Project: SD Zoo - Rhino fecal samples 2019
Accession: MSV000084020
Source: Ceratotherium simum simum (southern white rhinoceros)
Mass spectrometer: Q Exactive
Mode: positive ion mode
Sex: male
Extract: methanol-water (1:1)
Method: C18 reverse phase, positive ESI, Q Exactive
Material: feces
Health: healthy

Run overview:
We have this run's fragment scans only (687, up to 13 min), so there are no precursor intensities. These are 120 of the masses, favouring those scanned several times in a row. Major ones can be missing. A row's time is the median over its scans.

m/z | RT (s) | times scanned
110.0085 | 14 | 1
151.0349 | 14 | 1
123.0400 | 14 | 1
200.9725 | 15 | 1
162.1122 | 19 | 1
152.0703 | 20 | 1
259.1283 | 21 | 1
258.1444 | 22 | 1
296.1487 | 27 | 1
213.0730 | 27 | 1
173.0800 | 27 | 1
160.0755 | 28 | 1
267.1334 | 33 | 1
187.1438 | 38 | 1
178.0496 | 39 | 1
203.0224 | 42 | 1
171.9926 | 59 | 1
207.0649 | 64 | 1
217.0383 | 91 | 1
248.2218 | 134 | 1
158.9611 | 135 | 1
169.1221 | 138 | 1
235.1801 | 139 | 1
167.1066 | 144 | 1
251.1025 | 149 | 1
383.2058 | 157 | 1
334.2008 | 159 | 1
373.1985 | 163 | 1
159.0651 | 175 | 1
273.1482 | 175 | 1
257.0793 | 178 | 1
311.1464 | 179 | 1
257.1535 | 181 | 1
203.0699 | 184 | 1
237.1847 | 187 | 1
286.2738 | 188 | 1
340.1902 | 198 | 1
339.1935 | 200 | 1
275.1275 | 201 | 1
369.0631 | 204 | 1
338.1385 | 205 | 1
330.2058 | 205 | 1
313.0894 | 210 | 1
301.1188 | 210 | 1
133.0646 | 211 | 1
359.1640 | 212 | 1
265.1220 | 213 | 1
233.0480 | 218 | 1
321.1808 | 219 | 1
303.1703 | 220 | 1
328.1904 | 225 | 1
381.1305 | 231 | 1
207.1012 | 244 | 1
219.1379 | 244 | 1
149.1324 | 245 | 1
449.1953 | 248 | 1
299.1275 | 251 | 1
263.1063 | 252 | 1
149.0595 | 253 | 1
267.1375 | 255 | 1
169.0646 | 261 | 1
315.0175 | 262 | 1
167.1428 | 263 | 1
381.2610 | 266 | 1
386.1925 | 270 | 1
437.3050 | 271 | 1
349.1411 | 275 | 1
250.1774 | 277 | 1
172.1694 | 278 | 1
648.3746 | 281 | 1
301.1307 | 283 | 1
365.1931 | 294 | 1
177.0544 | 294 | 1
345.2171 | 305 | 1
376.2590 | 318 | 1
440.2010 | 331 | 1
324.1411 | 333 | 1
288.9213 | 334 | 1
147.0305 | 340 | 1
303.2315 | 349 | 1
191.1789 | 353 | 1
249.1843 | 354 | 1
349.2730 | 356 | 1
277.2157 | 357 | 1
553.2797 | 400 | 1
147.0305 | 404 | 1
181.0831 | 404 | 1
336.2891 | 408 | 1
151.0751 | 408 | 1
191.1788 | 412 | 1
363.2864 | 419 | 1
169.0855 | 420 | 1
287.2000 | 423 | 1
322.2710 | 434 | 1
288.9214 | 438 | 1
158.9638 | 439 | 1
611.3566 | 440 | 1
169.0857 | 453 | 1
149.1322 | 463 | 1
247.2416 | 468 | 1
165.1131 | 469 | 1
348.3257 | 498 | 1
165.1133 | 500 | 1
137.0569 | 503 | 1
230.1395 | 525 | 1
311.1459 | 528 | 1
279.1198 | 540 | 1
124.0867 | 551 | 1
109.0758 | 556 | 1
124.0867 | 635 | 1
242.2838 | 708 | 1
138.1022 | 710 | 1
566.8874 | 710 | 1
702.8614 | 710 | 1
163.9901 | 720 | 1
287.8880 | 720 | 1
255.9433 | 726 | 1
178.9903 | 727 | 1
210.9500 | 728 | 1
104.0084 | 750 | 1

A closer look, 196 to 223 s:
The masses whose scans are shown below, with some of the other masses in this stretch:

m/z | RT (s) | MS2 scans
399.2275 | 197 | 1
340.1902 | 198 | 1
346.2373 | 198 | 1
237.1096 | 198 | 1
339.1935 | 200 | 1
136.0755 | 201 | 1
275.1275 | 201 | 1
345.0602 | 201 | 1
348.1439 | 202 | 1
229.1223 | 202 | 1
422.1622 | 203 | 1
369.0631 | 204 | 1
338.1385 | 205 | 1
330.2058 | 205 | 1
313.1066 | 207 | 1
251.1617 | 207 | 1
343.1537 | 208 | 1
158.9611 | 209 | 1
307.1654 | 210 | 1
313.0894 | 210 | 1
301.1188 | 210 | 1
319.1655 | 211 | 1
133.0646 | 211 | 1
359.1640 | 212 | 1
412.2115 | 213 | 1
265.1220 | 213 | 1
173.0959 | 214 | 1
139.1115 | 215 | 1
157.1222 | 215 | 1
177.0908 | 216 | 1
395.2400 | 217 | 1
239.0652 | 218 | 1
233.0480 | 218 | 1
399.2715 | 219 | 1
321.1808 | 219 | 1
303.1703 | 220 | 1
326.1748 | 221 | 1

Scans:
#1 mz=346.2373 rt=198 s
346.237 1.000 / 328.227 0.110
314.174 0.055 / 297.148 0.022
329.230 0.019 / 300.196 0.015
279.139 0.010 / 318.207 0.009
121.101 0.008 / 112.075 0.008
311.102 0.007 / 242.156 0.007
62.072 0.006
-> The ion is C21H32NO3+. (p = 0.98).
Annotated peaks: 112.075 C6H10NO+; 121.101 C9H13+; 300.196 C19H26NO2+ loss of C2H6O; 328.227 C21H30NO2+ loss of H2O; 346.237 precursor
Possible structures for C21H31NO3 [M+H]+ (probability): C=C1C2CCC3(C1O)C1CC4C5(C)CCC(O)C4(C1N(C)C5)C3C2O, p=13%; C=C1C2CC3(C1O)C1CC4C5CCC(O)C4(C1N(CC)C5)C3CC2O, p=6%; other, p=81%

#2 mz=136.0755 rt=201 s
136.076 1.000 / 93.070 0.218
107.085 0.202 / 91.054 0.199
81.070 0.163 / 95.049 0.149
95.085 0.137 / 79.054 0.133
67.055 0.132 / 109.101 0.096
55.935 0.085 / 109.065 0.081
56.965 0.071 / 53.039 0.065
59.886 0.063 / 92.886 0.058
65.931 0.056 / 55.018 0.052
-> The ion is C8H10NO+. (p = 1.00).
Annotated peaks: 53.039 C4H5+ loss of C4H5NO; 55.018 C3H3O+ loss of C5H7N; 67.055 C5H7+ loss of C3H3NO; 79.054 C6H7+ loss of C2H3NO; 81.070 C6H9+ loss of C2HNO; 91.054 C7H7+ loss of CH3NO; 93.070 C7H9+ loss of HNCO; 95.049 C6H7O+ loss of C2H3N; 109.065 C7H9O+ loss of HCN; 136.076 precursor

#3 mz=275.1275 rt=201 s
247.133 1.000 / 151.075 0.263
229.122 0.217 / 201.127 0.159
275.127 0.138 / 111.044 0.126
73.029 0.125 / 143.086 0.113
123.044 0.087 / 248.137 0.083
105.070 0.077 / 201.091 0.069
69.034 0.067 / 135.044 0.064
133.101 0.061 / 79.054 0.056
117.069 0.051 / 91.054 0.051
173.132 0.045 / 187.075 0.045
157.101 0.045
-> The ion is C16H19O4+. (p = 0.98).
Annotated peaks: 69.034 C4H5O+; 73.029 C3H5O2+; 79.054 C6H7+; 91.054 C7H7+; 105.070 C8H9+; 111.044 C6H7O2+; 117.069 C9H9+; 123.044 C7H7O2+; 133.101 C10H13+; 135.044 C8H7O2+; 143.086 C11H11+; 151.075 C9H11O2+; 157.101 C12H13+; 173.132 C13H17+; 187.075 C12H11O2+ loss of C4H8O2; 201.091 C13H13O2+ loss of C3H6O2; 201.127 C14H17O+ loss of C2H2O3; 229.122 C15H17O2+ loss of CH2O2; 247.133 C15H19O3+ loss of CO; 275.127 precursor

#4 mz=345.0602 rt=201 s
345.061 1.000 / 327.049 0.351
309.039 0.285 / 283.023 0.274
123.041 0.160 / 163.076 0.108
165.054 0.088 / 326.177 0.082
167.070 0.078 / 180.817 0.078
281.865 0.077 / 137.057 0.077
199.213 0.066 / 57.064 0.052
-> Tentative composition C17H13O8+. (p = 0.84).
Annotated peaks: 165.054 C9H9O3+; 309.039 C17H9O6+ loss of 2 H2O; 327.049 C17H11O7+ loss of H2O; 345.061 precursor
Possible structures for C17H12O8 [M+H]+ (probability): O=C(O)c1cc(Cc2cc(C(=O)O)cc(C(=O)O)c2)cc(C(=O)O)c1, p=34%; other, p=66%

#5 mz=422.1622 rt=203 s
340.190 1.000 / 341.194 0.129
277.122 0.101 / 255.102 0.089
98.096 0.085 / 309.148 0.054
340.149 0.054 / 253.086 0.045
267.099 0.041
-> By mass alone: 98.096 C6H12N+. Ranked ion formulas (unconfirmed): C21H28NO6S+, score 0.41. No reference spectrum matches.

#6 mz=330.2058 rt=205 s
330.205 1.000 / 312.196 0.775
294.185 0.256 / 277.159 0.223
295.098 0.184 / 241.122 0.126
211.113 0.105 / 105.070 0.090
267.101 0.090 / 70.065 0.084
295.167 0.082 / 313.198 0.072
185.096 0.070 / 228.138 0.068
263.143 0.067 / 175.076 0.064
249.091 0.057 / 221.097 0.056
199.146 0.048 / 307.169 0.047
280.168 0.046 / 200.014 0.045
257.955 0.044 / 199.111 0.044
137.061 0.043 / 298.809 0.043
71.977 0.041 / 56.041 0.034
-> The ion is C20H28NO3+. (p = 0.99). Likely class: Prenol lipids.
Annotated peaks: 70.065 C4H8N+; 105.070 C8H9+; 175.076 C11H11O2+; 185.096 C13H13O+; 199.111 C14H15O+; 228.138 C15H18NO+; 241.122 C16H17O2+ loss of C4H11NO; 263.143 C19H19O+; 277.159 C20H21O+ loss of 2 H2O + NH3; 280.168 C19H22NO+; 294.185 C20H24NO+ loss of 2 H2O; 312.196 C20H26NO2+ loss of H2O; 330.205 precursor
Possible structures for C20H27NO3 [M+H]+ (probability): Hetisine, C=C1CC23CC4C5C6(C)CC(O)CC57C(C2C(O)C1C(O)C37)N4C6, p=14%; C=C1CC23C(O)C4C5C6(C)CC(O)CC57C(C2CC1C(O)C37)N4C6, p=4%; C=C1C2CC3(C1O)C1CC4C5(C)CCC(O)C4(C1NC5)C3CC2=O, p=3%; other, p=79%

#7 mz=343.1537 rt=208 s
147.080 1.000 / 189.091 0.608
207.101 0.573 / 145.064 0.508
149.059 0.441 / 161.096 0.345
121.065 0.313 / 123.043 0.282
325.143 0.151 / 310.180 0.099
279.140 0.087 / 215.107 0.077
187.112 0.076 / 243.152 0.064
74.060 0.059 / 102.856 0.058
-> The ion is C20H23O5+. (p = 1.00).
Annotated peaks: 121.065 C8H9O+; 123.043 C7H7O2+; 145.064 C10H9O+; 147.080 C10H11O+; 149.059 C9H9O2+; 161.096 C11H13O+; 187.112 C13H15O+; 189.091 C12H13O2+; 207.101 C12H15O3+; 215.107 C14H15O2+; 325.143 C20H21O4+ loss of H2O

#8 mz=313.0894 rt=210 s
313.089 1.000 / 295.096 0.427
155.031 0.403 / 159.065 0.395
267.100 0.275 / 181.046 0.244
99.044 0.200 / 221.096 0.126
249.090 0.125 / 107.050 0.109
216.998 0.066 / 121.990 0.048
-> Ion C12H18NaO8+, likely [M+Na]+ of C12H18O8; structure open. (p = 0.90).
Annotated peaks: 99.044 C5H7O2+; 107.050 C7H7O+; 155.031 C5H8NaO4+; 159.065 C7H11O4+; 181.046 C7H10NaO4+; 313.089 precursor
Possible structures for C12H18O8 [M+Na]+ (probability): COC(=O)CCC(=O)OCCOC(=O)CCC(=O)OC, p=16%; 2-(2-acetyloxypropanoyloxy)ethyl 2-acetyloxypropanoate, CC(=O)OC(C)C(=O)OCCOC(=O)C(C)OC(C)=O, p=4%; 2-(3-acetyloxypropanoyloxy)ethyl 3-acetyloxypropanoate, CC(=O)OCCC(=O)OCCOC(=O)CCOC(C)=O, p=3%; other, p=77%

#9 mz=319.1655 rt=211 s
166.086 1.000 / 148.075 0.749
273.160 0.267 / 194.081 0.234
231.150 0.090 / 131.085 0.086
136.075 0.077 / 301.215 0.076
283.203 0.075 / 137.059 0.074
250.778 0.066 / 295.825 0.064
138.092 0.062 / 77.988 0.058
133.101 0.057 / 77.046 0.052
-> Ion C17H23N2O4+, likely [M+H]+ of C17H22N2O4; structure open. (p = 0.92).
Annotated peaks: 131.085 C10H11+; 133.101 C10H13+; 136.075 C8H10NO+; 137.059 C8H9O2+; 148.075 C9H10NO+; 166.086 C9H12NO2+; 194.081 C10H12NO3+; 273.160 C16H21N2O2+ loss of CH2O2

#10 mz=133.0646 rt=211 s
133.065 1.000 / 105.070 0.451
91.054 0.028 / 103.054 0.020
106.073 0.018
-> The ion is C9H9O+. (p = 1.00).
Annotated peaks: 91.054 C7H7+ loss of C2H2O; 103.054 C8H7+ loss of CH2O; 105.070 C8H9+ loss of CO; 133.065 precursor

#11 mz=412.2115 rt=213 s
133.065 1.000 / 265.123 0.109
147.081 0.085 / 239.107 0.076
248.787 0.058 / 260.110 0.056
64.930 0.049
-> Tentative composition C24H30NO5+. (p = 0.66).
Annotated peaks: 133.065 C9H9O+; 147.081 C10H11O+; 239.107 C16H15O2+

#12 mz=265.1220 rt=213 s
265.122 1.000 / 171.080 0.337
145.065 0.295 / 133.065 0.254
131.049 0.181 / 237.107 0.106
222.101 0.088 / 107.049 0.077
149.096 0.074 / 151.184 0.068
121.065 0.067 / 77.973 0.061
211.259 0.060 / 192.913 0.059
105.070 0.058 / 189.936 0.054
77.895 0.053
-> The ion is C18H17O2+. (p = 1.00).
Annotated peaks: 105.070 C8H9+; 107.049 C7H7O+; 121.065 C8H9O+; 131.049 C9H7O+; 133.065 C9H9O+; 145.065 C10H9O+; 149.096 C10H13O+; 171.080 C12H11O+ loss of C6H6O; 265.122 precursor

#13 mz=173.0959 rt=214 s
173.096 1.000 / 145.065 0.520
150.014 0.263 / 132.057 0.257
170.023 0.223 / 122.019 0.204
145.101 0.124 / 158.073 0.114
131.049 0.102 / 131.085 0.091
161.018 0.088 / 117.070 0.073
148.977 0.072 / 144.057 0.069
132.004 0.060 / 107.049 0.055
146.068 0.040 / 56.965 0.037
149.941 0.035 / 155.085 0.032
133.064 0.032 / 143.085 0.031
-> The ion is C12H13O+. (p = 1.00).
Annotated peaks: 107.049 C7H7O+ loss of C5H6; 117.070 C9H9+ loss of C3H4O; 131.049 C9H7O+ loss of C3H6; 131.085 C10H11+ loss of C2H2O; 132.057 C9H8O+•; 133.064 C9H9O+ loss of C3H4; 143.085 C11H11+ loss of CH2O; 144.057 C10H8O+•; 145.065 C10H9O+ loss of C2H4; 145.101 C11H13+ loss of CO; 155.085 C12H11+ loss of H2O; 158.073 C11H10O+•; 173.096 precursor

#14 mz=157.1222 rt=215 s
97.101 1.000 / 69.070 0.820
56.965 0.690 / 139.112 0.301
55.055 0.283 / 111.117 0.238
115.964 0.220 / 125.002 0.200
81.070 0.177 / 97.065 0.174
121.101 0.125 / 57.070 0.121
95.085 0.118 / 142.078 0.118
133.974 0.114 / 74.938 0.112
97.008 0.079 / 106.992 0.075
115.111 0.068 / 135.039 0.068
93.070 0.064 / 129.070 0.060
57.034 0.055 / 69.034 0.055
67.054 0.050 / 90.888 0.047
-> Ion C9H17O2+, likely [M+H]+ of C9H16O2; structure open. (p = 0.97).
Annotated peaks: 55.055 C4H7+; 57.034 C3H5O+; 57.070 C4H9+; 67.054 C5H7+ loss of C4H10O2; 69.034 C4H5O+ loss of C5H12O; 69.070 C5H9+ loss of C4H8O2; 81.070 C6H9+ loss of C3H8O2; 93.070 C7H9+; 95.085 C7H11+ loss of C2H6O2; 97.065 C6H9O+ loss of C3H8O; 97.101 C7H13+ loss of C2H4O2; 111.117 C8H15+ loss of CH2O2; 115.111 C7H15O+ loss of C2H2O; 121.101 C9H13+ loss of 2 H2O; 139.112 C9H15O+ loss of H2O
Possible structures for C9H16O2 [M+H]+ (probability): Delta-nonalactone, CCCCC1CCCC(=O)O1, p=37%; 3-Methyl-4-octanolide, CCCCC1OC(=O)CC1C, p=13%; -Nonanolactone, CCCCCC1CCC(=O)O1, p=9%; 4-hexyloxetan-2-one, CCCCCCC1CC(=O)O1, p=6%; 4-methyl-4-pentyloxetan-2-one, CCCCCC1(C)CC(=O)O1, p=4%; other, p=31%

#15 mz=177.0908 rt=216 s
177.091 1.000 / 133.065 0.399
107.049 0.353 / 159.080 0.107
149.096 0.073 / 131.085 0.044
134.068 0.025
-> The ion is C11H13O2+. (p = 1.00).
Annotated peaks: 107.049 C7H7O+ loss of C4H6O; 131.085 C10H11+ loss of CH2O2; 133.065 C9H9O+ loss of C2H4O; 149.096 C10H13O+ loss of CO; 159.080 C11H11O+ loss of H2O; 177.091 precursor
Possible structures for C11H14O3 [M+H-H2O]+ (probability): 5-(4-hydroxyphenyl) valeric acid, O=C(O)CCCCc1ccc(O)cc1, p=13%; 5-(3-hydroxyphenyl)pentanoic Acid, O=C(O)CCCCc1cccc(O)c1, p=12%; other, p=75%

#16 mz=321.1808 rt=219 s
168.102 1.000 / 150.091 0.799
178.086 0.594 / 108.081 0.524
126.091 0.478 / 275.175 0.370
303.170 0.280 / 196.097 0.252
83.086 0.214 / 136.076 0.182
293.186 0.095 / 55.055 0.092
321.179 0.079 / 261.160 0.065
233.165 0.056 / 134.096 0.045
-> Ion C17H25N2O4+, likely [M+H]+ of C17H24N2O4; structure open. (p = 0.92).
Annotated peaks: 55.055 C4H7+; 83.086 C6H11+; 108.081 C7H10N+; 126.091 C7H12NO+; 134.096 C9H12N+; 136.076 C8H10NO+; 150.091 C9H12NO+; 168.102 C9H14NO2+; 178.086 C10H12NO2+; 196.097 C10H14NO3+; 233.165 C14H21N2O+ loss of C3H4O3; 275.175 C16H23N2O2+ loss of CH2O2; 293.186 C16H25N2O3+ loss of CO; 303.170 C17H23N2O3+ loss of H2O; 321.179 precursor

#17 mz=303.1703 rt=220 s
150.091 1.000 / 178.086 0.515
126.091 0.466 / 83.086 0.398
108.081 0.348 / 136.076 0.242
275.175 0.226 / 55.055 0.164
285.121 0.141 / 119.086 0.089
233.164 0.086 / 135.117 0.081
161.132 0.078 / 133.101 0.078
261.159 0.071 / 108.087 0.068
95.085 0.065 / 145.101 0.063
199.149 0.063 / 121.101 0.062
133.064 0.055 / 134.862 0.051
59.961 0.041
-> Comes out with scan 16, and the two masses fit one molecule, C17H24N2O4, as [M+H]+ there and [M+H-H2O]+ here. That would make the ion C17H23N2O3+.
Annotated peaks: 55.055 C4H7+; 83.086 C6H11+; 95.085 C7H11+; 108.081 C7H10N+; 119.086 C9H11+; 121.101 C9H13+; 126.091 C7H12NO+; 133.064 C9H9O+; 133.101 C10H13+; 135.117 C10H15+; 136.076 C8H10NO+; 145.101 C11H13+; 150.091 C9H12NO+; 161.132 C12H17+; 178.086 C10H12NO2+; 199.149 C15H19+; 233.164 C14H21N2O+ loss of C3H2O2; 261.159 C15H21N2O2+ loss of C2H2O; 275.175 C16H23N2O2+ loss of CO

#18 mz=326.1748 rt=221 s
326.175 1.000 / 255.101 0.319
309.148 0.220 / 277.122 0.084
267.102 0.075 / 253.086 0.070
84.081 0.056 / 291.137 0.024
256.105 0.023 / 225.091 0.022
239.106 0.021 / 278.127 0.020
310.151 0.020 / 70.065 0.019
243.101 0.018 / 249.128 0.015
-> The ion is C20H24NO3+. (p = 0.96).
Annotated peaks: 70.065 C4H8N+; 84.081 C5H10N+; 225.091 C15H13O2+; 239.106 C16H15O2+ loss of C4H9NO; 243.101 C15H15O3+ loss of C5H9N; 253.086 C16H13O3+ loss of C4H11N; 255.101 C16H15O3+ loss of C4H9N; 267.102 C17H15O3+ loss of C3H9N; 277.122 C19H17O2+; 291.137 C20H19O2+ loss of H2O + NH3; 309.148 C20H21O3+ loss of NH3; 326.175 precursor

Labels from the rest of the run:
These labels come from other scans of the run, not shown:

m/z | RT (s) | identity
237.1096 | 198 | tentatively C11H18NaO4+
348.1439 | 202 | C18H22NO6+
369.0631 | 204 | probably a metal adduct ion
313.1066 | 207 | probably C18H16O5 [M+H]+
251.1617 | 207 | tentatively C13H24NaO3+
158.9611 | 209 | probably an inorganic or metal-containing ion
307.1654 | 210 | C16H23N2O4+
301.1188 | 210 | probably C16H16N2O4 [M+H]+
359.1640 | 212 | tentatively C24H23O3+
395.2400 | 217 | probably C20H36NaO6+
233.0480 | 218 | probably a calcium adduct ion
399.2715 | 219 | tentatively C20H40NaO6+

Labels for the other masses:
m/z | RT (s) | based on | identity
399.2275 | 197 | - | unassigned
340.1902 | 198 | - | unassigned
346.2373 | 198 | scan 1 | C21H32NO3+
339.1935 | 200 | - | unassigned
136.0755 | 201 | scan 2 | C8H10NO+
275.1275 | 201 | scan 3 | C16H19O4+
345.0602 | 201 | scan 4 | tentatively C17H13O8+
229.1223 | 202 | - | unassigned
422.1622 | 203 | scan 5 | unassigned
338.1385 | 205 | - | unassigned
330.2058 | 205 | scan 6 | C20H28NO3+
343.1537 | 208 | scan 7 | C20H23O5+
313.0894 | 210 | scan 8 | probably C12H18O8 [M+Na]+
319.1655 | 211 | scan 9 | probably C17H22N2O4 [M+H]+
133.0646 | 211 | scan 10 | C9H9O+
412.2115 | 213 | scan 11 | tentatively C24H30NO5+
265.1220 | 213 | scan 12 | C18H17O2+
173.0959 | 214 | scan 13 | C12H13O+
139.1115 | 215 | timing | probably [M+H-H2O]+ of the molecule that gives 157.1222 (C9H16O2)
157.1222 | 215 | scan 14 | probably C9H16O2 [M+H]+
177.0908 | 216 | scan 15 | C11H13O2+
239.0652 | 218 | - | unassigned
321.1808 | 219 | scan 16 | probably C17H24N2O4 [M+H]+
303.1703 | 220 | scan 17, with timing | probably [M+H-H2O]+ of the molecule that gives 321.1808 (C17H24N2O4)
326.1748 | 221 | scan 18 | C20H24NO3+

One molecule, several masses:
- At 215 s, 2 masses probably come from one molecule, C9H16O2: 157.1222 [M+H]+ and 139.1115 [M+H-H2O]+.
- At 219 s, 2 masses probably come from one molecule, C17H24N2O4: 321.1808 [M+H]+ and 303.1703 [M+H-H2O]+.